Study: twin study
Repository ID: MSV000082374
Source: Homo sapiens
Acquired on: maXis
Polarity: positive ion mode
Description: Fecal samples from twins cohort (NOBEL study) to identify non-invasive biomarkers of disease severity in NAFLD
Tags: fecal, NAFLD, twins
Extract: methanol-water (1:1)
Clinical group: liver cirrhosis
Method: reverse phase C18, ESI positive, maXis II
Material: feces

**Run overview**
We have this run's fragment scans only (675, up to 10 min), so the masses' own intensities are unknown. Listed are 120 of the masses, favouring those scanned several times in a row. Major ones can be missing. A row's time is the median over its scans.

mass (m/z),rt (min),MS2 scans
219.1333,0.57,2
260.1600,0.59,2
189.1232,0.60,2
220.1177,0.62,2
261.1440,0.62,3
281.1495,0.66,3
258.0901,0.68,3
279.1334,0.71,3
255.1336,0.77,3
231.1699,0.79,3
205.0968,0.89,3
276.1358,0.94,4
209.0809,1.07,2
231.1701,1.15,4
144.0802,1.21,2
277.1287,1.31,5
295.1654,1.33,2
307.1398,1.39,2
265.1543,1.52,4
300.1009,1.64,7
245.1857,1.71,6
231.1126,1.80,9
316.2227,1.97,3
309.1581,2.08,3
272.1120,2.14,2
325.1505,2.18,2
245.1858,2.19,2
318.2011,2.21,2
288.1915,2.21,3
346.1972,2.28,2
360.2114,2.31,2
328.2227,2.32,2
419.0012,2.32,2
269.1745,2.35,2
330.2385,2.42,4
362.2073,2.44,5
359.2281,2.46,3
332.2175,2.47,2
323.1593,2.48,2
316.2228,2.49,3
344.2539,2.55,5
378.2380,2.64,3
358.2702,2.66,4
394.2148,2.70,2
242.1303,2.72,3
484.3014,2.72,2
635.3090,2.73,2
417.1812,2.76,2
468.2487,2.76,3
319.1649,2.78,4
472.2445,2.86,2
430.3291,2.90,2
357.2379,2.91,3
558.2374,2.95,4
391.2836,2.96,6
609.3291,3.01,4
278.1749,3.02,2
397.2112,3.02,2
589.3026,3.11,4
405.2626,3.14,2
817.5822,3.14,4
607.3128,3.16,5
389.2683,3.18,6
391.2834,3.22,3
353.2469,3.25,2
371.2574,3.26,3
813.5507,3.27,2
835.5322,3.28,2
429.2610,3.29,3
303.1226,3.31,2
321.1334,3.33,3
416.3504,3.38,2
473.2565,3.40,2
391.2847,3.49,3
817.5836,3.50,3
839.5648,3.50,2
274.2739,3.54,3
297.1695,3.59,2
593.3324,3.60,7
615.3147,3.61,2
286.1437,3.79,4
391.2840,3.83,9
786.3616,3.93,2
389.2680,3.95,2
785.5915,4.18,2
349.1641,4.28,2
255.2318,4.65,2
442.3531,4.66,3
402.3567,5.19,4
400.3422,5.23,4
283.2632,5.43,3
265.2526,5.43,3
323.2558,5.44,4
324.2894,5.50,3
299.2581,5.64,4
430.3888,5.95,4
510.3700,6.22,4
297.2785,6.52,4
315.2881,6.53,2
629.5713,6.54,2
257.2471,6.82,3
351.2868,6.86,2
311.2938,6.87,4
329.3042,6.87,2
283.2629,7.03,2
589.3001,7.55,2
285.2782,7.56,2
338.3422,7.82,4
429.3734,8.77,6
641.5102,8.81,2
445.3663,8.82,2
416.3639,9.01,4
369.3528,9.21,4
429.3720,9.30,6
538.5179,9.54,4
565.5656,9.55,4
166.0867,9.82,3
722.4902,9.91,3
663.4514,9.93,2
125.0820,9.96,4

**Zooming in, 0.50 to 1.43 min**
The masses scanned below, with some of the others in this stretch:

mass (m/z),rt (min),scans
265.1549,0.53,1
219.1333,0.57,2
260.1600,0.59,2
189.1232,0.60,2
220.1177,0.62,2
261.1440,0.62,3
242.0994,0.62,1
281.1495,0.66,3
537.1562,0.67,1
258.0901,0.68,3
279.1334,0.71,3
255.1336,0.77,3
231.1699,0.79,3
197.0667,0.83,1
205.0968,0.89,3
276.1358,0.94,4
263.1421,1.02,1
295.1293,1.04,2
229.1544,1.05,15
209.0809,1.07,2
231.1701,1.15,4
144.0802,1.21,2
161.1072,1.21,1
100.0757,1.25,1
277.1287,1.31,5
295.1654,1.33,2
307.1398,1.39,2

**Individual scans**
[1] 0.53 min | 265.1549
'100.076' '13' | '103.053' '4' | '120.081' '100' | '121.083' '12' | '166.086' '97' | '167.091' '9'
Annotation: Tentatively 2-(5-aminopentanoylamino)-3-phenylpropanoic acid, NCCCCC(=O)NC(Cc1ccccc1)C(=O)O or a related isomer (C14H20N2O3, [M+H]+). Estimated probability 0.52.
Annotated peaks:
- m/z 103.053 C8H7+ loss of C6H14N2O3
- m/z 120.081 C8H10N+ loss of C6H11NO3
- m/z 166.086 C9H12NO2+ loss of C5H9NO
Chance of each structure for C14H20N2O3 [M+H]+:
- 2-(5-aminopentanoylamino)-3-phenylpropanoic acid, NCCCCC(=O)NC(Cc1ccccc1)C(=O)O: 24%
- 2-(4-aminopentanoylamino)-3-phenylpropanoic acid, CC(N)CCC(=O)NC(Cc1ccccc1)C(=O)O: 11%
- 2-[(4-amino-2-methylbutanoyl)amino]-3-phenylpropanoic acid, CC(CCN)C(=O)NC(Cc1ccccc1)C(=O)O: 4%
- other: 61%

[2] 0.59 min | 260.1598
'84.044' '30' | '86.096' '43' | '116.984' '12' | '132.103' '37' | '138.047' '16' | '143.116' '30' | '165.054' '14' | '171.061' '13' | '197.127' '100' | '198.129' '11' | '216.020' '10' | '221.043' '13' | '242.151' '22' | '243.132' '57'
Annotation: Likely formula C11H21N3O4 ([M+H]+, ion C11H22N3O4+). Estimated probability 0.85.
Annotated peaks:
- m/z 84.044 C4H6NO+ loss of C7H16N2O3
- m/z 86.096 C5H12N+ loss of C6H10N2O4
- m/z 197.127 C10H17N2O2+ loss of CH5NO2
- m/z 243.132 C11H19N2O4+ loss of NH3
Chance of each structure for C11H18N2O4 [M+NH4]+:
- Pyroglutamylleucine, CC(C)CC(NC(=O)C1CCC(=O)N1)C(=O)O: 15%
- PyroglutamylIsoleucine, CCC(C)C(NC(=O)C1CCC(=O)N1)C(=O)O: 3%
- other: 82%

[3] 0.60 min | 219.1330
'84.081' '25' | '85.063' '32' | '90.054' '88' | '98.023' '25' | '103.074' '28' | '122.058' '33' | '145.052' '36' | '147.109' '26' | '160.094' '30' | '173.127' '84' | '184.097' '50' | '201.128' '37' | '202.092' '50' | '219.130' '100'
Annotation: Precursor loses CH2O2 to 173.127. Low-mass fragments fit 90.054 C3H8NO2+, 84.081 C5H10N+.

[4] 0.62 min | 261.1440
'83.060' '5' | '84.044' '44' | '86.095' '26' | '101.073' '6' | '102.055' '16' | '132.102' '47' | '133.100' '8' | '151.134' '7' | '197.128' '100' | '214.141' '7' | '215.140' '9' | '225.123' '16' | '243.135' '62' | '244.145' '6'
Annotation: Likely formula C11H20N2O5 ([M+H]+, ion C11H21N2O5+). A better scan would help confirm this. Estimated probability 0.87.
Annotated peaks:
- m/z 83.060 C4H7N2+ loss of C7H14O5
- m/z 84.044 C4H6NO+ loss of C7H15NO4
- m/z 102.055 C4H8NO2+ loss of C7H13NO3
- m/z 132.102 C6H14NO2+ loss of C5H7NO3
- m/z 133.100 C10H13+
- m/z 197.128 C10H17N2O2+ loss of CH2O2 + H2O
- m/z 225.123 C11H17N2O3+ loss of 2 H2O
Chance of each structure for C11H20N2O5 [M+H]+:
- gamma-Glutamylleucine, CC(C)CC(NC(=O)CCC(N)C(=O)O)C(=O)O: 27%
- Glu-Leu, CC(C)CC(NC(=O)C(N)CCC(=O)O)C(=O)O: 7%
- gamma-Glu-Ile, CCC(C)C(NC(=O)CCC(N)C(=O)O)C(=O)O: 5%
- other: 61%

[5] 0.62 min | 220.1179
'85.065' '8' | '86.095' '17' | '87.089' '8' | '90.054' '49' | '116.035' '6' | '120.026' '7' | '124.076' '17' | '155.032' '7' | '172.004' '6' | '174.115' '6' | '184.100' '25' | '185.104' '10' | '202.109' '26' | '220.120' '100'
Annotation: Low-mass fragments fit 90.054 C3H8NO2+, 85.065 C5H9O+.

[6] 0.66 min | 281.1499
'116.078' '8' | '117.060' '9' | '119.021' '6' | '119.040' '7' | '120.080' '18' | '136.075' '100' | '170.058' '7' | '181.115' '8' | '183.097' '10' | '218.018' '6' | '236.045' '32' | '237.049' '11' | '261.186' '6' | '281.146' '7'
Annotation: Tentatively Tyrosyl-Valine, CC(C)C(NC(=O)C(N)Cc1ccc(O)cc1)C(=O)O or a related isomer (C14H20N2O4, [M+H]+). Estimated probability 0.59.
Annotated peaks:
- m/z 120.080 C8H10N+ loss of C6H11NO4
- m/z 136.075 C8H10NO+ loss of C6H11NO3
- m/z 281.146 C14H21N2O4+ precursor
Chance of each structure for C14H20N2O4 [M+H]+:
- Tyrosyl-Valine, CC(C)C(NC(=O)C(N)Cc1ccc(O)cc1)C(=O)O: 15%
- other: 85%

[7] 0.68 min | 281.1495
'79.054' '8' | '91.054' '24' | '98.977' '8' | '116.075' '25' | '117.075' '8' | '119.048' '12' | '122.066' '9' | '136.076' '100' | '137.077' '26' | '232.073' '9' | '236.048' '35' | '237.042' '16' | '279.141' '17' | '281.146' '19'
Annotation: Tentatively Tyrosyl-Valine, CC(C)C(NC(=O)C(N)Cc1ccc(O)cc1)C(=O)O or a related isomer (C14H20N2O4, [M+H]+). Estimated probability 0.61.
Annotated peaks:
- m/z 79.054 C6H7+
- m/z 91.054 C7H7+ loss of C7H14N2O4
- m/z 119.048 C8H7O+ loss of C6H14N2O3
- m/z 136.076 C8H10NO+ loss of C6H11NO3
- m/z 281.146 C14H21N2O4+ precursor
Chance of each structure for C14H20N2O4 [M+H]+:
- Tyrosyl-Valine, CC(C)C(NC(=O)C(N)Cc1ccc(O)cc1)C(=O)O: 22%
- CCCC(NC(=O)C(N)Cc1ccc(O)cc1)C(=O)O (in silico): 3%
- other: 75%

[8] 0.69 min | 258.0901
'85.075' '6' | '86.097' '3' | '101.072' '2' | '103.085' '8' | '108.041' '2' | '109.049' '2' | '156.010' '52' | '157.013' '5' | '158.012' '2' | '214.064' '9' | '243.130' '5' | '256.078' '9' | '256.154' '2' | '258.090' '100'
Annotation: Low-mass fragments fit 86.097 C5H12N+, 85.075 C4H9N2+. Ranked ion formulas (unconfirmed): C10H16N3O3S+, score 0.09.

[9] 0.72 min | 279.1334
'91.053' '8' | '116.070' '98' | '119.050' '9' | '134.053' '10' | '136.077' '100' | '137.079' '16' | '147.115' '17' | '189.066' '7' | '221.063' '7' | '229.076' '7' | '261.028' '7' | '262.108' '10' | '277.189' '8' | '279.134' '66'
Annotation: Ion formula C14H19N2O4+; adduct and structure open.

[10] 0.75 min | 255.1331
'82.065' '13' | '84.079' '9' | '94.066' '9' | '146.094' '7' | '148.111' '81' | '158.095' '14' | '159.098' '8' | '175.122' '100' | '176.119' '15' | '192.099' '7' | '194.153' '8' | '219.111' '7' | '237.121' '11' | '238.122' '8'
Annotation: Tentatively pyrraline, NC(CCCCn1c(C=O)ccc1CO)C(=O)O (C12H18N2O4, [M+H]+). Estimated probability 0.53.
Annotated peaks:
- m/z 82.065 C5H8N+ loss of C7H11NO4
- m/z 148.111 C10H14N+ loss of C2H5NO4
- m/z 175.122 C11H15N2+ loss of CH4O4
- m/z 219.111 C12H15N2O2+ loss of 2 H2O
Chance of each structure for C12H18N2O4 [M+H]+:
- pyrraline, NC(CCCCn1c(C=O)ccc1CO)C(=O)O: 53%
- other: 47%

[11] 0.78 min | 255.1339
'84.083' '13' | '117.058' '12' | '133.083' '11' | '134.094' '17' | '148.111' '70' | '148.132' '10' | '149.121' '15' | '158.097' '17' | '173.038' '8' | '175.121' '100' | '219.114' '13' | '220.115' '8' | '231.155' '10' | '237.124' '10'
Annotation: Likely pyrraline, NC(CCCCn1c(C=O)ccc1CO)C(=O)O (C12H18N2O4, [M+H]+). Estimated probability 0.78.
Annotated peaks:
- m/z 117.058 C8H7N+•
- m/z 148.111 C10H14N+ loss of C2H5NO4
- m/z 237.124 C12H17N2O3+ loss of H2O
Chance of each structure for C12H18N2O4 [M+H]+:
- pyrraline, NC(CCCCn1c(C=O)ccc1CO)C(=O)O: 78%
- other: 22%

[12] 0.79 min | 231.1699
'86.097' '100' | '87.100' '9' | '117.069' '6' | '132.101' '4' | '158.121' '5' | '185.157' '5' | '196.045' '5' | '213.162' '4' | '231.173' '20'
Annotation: Likely formula C11H22N2O3 ([M+H]+, ion C11H23N2O3+). A better scan would help confirm this. Estimated probability 0.92.
Annotated peaks:
- m/z 86.097 C5H12N+ loss of C6H11NO3
- m/z 117.069 C9H9+
- m/z 132.101 C6H14NO2+ loss of C5H9NO

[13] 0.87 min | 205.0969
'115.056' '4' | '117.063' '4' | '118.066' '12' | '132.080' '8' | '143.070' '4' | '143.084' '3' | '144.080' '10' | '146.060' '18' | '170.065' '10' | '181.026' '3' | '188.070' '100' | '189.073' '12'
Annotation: Likely Tryptophan, NC(Cc1c[nH]c2ccccc12)C(=O)O (C11H12N2O2, [M+H]+). Estimated probability 0.81.
Annotated peaks:
- m/z 132.080 C9H10N+ (*Cc1c[nH]c2ccccc12)
- m/z 144.080 C10H10N+ loss of CH3NO2
- m/z 146.060 C9H8NO+ loss of C2H5NO
- m/z 188.070 C11H10NO2+ loss of NH3
Chance of each structure for C11H12N2O2 [M+H]+:
- Tryptophan, NC(Cc1c[nH]c2ccccc12)C(=O)O: 81%
- other: 19%

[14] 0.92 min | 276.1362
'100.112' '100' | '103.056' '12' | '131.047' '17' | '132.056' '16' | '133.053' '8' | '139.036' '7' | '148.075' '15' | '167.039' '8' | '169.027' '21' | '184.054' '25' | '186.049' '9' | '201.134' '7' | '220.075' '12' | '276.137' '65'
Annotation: Precursor loses C4H8 to 220.075. Low-mass fragments fit 100.112 C6H14N+. Ranked ion formulas (unconfirmed): C11H22N3O3S+, score 0.14.

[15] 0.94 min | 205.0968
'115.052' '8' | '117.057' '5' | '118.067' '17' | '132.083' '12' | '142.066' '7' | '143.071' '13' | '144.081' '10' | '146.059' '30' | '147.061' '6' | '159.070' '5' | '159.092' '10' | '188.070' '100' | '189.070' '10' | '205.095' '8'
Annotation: Likely Tryptophan, NC(Cc1c[nH]c2ccccc12)C(=O)O (C11H12N2O2, [M+H]+). A better scan would help confirm this. Estimated probability 0.87.
Annotated peaks:
- m/z 142.066 C10H8N+ loss of CH5NO2
- m/z 144.081 C10H10N+ loss of CH3NO2
- m/z 159.092 C10H11N2+ tryptophan immonium
- m/z 188.070 C11H10NO2+ loss of NH3
- m/z 205.095 C11H13N2O2+ precursor
Chance of each structure for C11H12N2O2 [M+H]+:
- Tryptophan, NC(Cc1c[nH]c2ccccc12)C(=O)O: 87%
- other: 13%

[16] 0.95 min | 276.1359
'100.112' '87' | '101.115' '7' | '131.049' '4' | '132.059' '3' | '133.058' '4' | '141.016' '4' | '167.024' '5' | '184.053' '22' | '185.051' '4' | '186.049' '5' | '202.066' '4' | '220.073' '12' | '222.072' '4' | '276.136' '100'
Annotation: Precursor loses C4H8 to 220.073. Low-mass fragments fit 100.112 C6H14N+. Ranked ion formulas (unconfirmed): C12H23NO4P+, score 0.41.

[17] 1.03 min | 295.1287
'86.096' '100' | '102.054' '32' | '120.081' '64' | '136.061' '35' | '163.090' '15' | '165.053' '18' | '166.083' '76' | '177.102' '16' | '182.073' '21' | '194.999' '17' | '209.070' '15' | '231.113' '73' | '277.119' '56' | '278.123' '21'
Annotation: Tentatively 4-amino-4-[(1-carboxy-2-phenylethyl)carbamoyl]butanoic acid, NC(CCC(=O)O)C(=O)NC(Cc1ccccc1)C(=O)O or a related isomer (C14H18N2O5, [M+H]+). Estimated probability 0.59.
Annotated peaks:
- m/z 86.096 C5H12N+
- m/z 102.054 C4H8NO2+ loss of C10H11NO3
- m/z 120.081 C8H10N+ loss of C6H9NO5
- m/z 165.053 C9H9O3+ loss of C5H10N2O2
- m/z 177.102 C10H13N2O+ loss of C4H6O4
- m/z 182.073 C13H10O+•
- m/z 209.070 C13H9N2O+
- m/z 231.113 C13H15N2O2+ loss of CH2O2 + H2O
- m/z 277.119 C14H17N2O4+ loss of H2O
Chance of each structure for C14H18N2O5 [M+H]+:
- 4-amino-4-[(1-carboxy-2-phenylethyl)carbamoyl]butanoic acid, NC(CCC(=O)O)C(=O)NC(Cc1ccccc1)C(=O)O: 35%
- Glutamylphenylalanine, NC(CCC(=O)NC(Cc1ccccc1)C(=O)O)C(=O)O: 6%
- other: 59%

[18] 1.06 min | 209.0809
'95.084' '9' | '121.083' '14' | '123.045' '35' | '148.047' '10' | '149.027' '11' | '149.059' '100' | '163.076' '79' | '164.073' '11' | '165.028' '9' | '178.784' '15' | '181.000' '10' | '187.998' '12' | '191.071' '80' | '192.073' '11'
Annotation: Precursor loses H2O to 191.071, CH2O2 to 163.076, C2H4O2 to 149.059. Low-mass fragments fit 123.045 C7H7O2+.

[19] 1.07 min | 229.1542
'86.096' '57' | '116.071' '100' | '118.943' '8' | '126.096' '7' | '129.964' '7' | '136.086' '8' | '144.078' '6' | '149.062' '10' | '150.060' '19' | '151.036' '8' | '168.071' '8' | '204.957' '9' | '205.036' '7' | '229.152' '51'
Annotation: Low-mass fragments fit 116.071 C5H10NO2+, 86.096 C5H12N+. Ranked ion formulas (unconfirmed): C11H21N2O3+, score 0.11.

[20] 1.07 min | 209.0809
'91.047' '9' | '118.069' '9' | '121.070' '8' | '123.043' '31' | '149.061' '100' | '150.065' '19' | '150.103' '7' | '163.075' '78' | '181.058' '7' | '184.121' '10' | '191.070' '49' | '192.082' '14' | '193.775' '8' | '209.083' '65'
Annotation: Precursor loses H2O to 191.070, CH2O2 to 163.075, C2H4O2 to 149.061.

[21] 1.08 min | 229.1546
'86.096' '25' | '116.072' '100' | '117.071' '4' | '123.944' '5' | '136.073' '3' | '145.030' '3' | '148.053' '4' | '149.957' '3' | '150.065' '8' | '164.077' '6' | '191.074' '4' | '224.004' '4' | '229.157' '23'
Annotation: Ion formula C11H21N2O3+; adduct and structure open. A better scan would help confirm this.

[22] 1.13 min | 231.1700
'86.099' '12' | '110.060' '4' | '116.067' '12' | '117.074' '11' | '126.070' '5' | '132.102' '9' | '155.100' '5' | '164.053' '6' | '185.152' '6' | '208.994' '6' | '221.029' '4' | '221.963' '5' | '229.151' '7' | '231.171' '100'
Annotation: Ion formula C11H23N2O3+; adduct and structure open. A better scan would help confirm this.

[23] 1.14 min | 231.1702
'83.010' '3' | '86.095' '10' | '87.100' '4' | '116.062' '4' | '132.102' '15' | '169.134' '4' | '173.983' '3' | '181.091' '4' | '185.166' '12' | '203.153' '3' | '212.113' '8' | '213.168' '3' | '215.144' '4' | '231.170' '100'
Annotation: Likely formula C11H22N2O3 ([M+H]+, ion C11H23N2O3+).

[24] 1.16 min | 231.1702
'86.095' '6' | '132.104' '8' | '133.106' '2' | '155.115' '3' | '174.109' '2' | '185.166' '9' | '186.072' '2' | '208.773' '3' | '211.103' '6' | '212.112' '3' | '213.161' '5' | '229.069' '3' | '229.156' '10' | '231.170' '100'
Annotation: Ion formula C11H23N2O3+; adduct and structure open. A better scan would help confirm this.

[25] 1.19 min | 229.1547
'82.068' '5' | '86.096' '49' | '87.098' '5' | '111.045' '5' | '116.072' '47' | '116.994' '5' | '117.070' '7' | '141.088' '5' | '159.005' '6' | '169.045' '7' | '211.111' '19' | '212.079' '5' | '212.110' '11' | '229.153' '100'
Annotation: Likely formula C11H20N2O3 ([M+H]+, ion C11H21N2O3+).

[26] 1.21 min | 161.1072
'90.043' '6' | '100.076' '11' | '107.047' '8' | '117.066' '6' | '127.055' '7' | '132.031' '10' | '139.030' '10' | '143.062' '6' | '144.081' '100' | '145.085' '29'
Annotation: Tentatively Tryptamine, NCCc1c[nH]c2ccccc12 or a related isomer (C10H12N2, [M+H]+). A better scan would help confirm this. Estimated probability 0.52.
Annotated peaks:
- m/z 144.081 C10H10N+ loss of NH3
Chance of each structure for C10H12N2 [M+H]+:
- Tryptamine, NCCc1c[nH]c2ccccc12: 43%
- other: 57%

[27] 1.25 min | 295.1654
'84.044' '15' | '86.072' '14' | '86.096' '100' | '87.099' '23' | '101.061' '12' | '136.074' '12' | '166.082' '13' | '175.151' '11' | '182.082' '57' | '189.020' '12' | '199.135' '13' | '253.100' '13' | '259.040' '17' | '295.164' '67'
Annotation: Likely formula C15H22N2O4 ([M+H]+, ion C15H23N2O4+).

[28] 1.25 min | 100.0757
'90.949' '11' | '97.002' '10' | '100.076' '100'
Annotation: Ion formula probably C5H10NO+. A better scan would help confirm this.

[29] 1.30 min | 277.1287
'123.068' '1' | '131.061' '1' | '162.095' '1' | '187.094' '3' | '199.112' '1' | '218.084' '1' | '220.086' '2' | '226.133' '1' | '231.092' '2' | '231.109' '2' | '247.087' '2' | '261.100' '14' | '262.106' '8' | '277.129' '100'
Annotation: Likely formula C13H16N4O3 ([M+H]+, ion C13H17N4O3+).

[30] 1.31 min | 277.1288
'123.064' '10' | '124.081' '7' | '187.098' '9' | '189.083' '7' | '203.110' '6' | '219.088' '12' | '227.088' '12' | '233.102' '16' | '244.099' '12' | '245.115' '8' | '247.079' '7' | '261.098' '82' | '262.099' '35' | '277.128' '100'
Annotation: Likely formula C13H16N4O3 ([M+H]+, ion C13H17N4O3+). Estimated probability 0.91. Likely class: Phenols.
Annotated peaks:
- m/z 219.088 C12H13NO3+•
- m/z 233.102 C11H13N4O2+ loss of C2H4O
- m/z 261.098 C12H13N4O3+ loss of CH4
- m/z 277.128 C13H17N4O3+ precursor
Chance of each structure for C13H16N4O3 [M+H]+:
- 4-Desmethyltrimethoprim, COc1cc(Cc2cnc(N)nc2N)cc(OC)c1O: 27%
- 3-Desmethyltrimethoprim, COc1cc(Cc2cnc(N)nc2N)cc(O)c1OC: 10%
- 5-[(2,6-diaminopyrimidin-4-yl)methyl]-2,3-dimethoxyphenol, COc1cc(Cc2cc(=N)[nH]c(=N)[nH]2)cc(O)c1OC (in silico): 3%
- other: 60%

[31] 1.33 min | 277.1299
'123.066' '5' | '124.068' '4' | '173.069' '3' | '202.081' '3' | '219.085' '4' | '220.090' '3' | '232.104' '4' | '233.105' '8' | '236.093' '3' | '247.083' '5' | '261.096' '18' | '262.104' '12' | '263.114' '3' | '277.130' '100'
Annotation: Likely formula C13H16N4O3 ([M+H]+, ion C13H17N4O3+). Estimated probability 0.71.
Annotated peaks:
- m/z 123.066 C5H7N4+ loss of C8H10O3
- m/z 247.083 C11H11N4O3+ loss of C2H6
- m/z 261.096 C12H13N4O3+ loss of CH4
- m/z 262.104 C12H14N4O3+•
- m/z 263.114 C12H15N4O3+ loss of CH2
- m/z 277.130 C13H17N4O3+ precursor
Chance of each structure for C13H16N4O3 [M+H]+:
- 3-Desmethyltrimethoprim, COc1cc(Cc2cnc(N)nc2N)cc(O)c1OC: 24%
- 4-Desmethyltrimethoprim, COc1cc(Cc2cnc(N)nc2N)cc(OC)c1O: 19%
- 3-[(2,4-diaminopyrimidin-5-yl)methyl]-2,6-dimethoxyphenol, COc1ccc(Cc2cnc(N)nc2N)c(OC)c1O: 3%
- other: 54%

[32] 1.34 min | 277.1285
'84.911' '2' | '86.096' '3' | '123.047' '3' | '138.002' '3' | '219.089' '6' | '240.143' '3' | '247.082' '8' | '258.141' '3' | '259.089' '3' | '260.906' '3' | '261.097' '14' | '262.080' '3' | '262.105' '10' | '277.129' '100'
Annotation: Likely formula C13H16N4O3 ([M+H]+, ion C13H17N4O3+). Estimated probability 0.80.
Annotated peaks:
- m/z 86.096 C5H12N+ loss of C8H5N3O3
- m/z 219.089 C12H13NO3+•
- m/z 247.082 C11H11N4O3+ loss of C2H6
- m/z 261.097 C12H13N4O3+ loss of CH4
- m/z 262.105 C12H14N4O3+•
- m/z 277.129 C13H17N4O3+ precursor

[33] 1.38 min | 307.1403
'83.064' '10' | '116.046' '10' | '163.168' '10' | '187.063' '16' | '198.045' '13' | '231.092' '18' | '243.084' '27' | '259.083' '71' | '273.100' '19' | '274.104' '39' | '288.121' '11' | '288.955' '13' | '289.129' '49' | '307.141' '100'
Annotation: Ion formula probably C14H19N4O4+.

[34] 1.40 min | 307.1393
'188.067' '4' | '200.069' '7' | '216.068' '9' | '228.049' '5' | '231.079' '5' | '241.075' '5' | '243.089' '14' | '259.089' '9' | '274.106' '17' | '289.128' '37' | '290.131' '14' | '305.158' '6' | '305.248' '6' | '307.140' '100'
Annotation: Precursor loses H2O to 289.128. Ranked ion formulas (unconfirmed): C14H19N4O4+, score 0.69. Top candidate: [M+H]+ of C14H18N4O4. If C14H19N4O4+: peaks explained: 289.128 C14H17N4O3+, 188.067 C6H10N3O4+.

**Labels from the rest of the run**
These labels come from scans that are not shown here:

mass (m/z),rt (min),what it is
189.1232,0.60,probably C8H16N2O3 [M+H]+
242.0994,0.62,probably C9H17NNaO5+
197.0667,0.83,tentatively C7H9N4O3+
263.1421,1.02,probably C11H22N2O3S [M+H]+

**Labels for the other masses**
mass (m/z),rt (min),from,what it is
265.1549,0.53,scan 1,"tentatively 2-(5-aminopentanoylamino)-3-phenylpropanoic acid or an isomer, C14H20N2O3 [M+H]+"
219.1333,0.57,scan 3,unknown
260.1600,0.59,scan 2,probably C11H21N3O4 [M+H]+
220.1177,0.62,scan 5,unknown
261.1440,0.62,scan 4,probably C11H20N2O5 [M+H]+
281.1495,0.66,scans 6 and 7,"tentatively Tyrosyl-Valine or an isomer, C14H20N2O4 [M+H]+"
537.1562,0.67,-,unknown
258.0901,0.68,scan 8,unknown
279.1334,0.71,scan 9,probably C14H19N2O4+
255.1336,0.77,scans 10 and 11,"likely pyrraline, C12H18N2O4 [M+H]+"
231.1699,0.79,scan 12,probably C11H22N2O3 [M+H]+
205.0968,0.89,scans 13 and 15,"likely Tryptophan, C11H12N2O2 [M+H]+"
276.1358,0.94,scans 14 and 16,unknown
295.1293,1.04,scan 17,"tentatively 4-amino-4-[(1-carboxy-2-phenylethyl)carbamoyl]butanoic acid or an isomer, C14H18N2O5 [M+H]+"
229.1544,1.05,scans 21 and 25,probably C11H20N2O3 [M+H]+
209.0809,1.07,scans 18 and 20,unknown
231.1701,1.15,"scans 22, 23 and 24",probably C11H22N2O3 [M+H]+
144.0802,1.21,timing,probably [M+H-NH3]+ of the molecule that gives 161.1072 (tentatively Tryptamine or an isomer)
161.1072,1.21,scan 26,"tentatively Tryptamine or an isomer, C10H12N2 [M+H]+"
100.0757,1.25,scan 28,tentatively C5H10NO+
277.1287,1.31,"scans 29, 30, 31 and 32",probably C13H16N4O3 [M+H]+
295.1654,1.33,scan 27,probably C15H22N2O4 [M+H]+
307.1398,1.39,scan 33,tentatively C14H19N4O4+

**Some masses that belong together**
- At 1.21 min, 2 masses probably come from one molecule, tentatively Tryptamine or an isomer (C10H12N2): 161.1072 [M+H]+ and 144.0802 [M+H-NH3]+.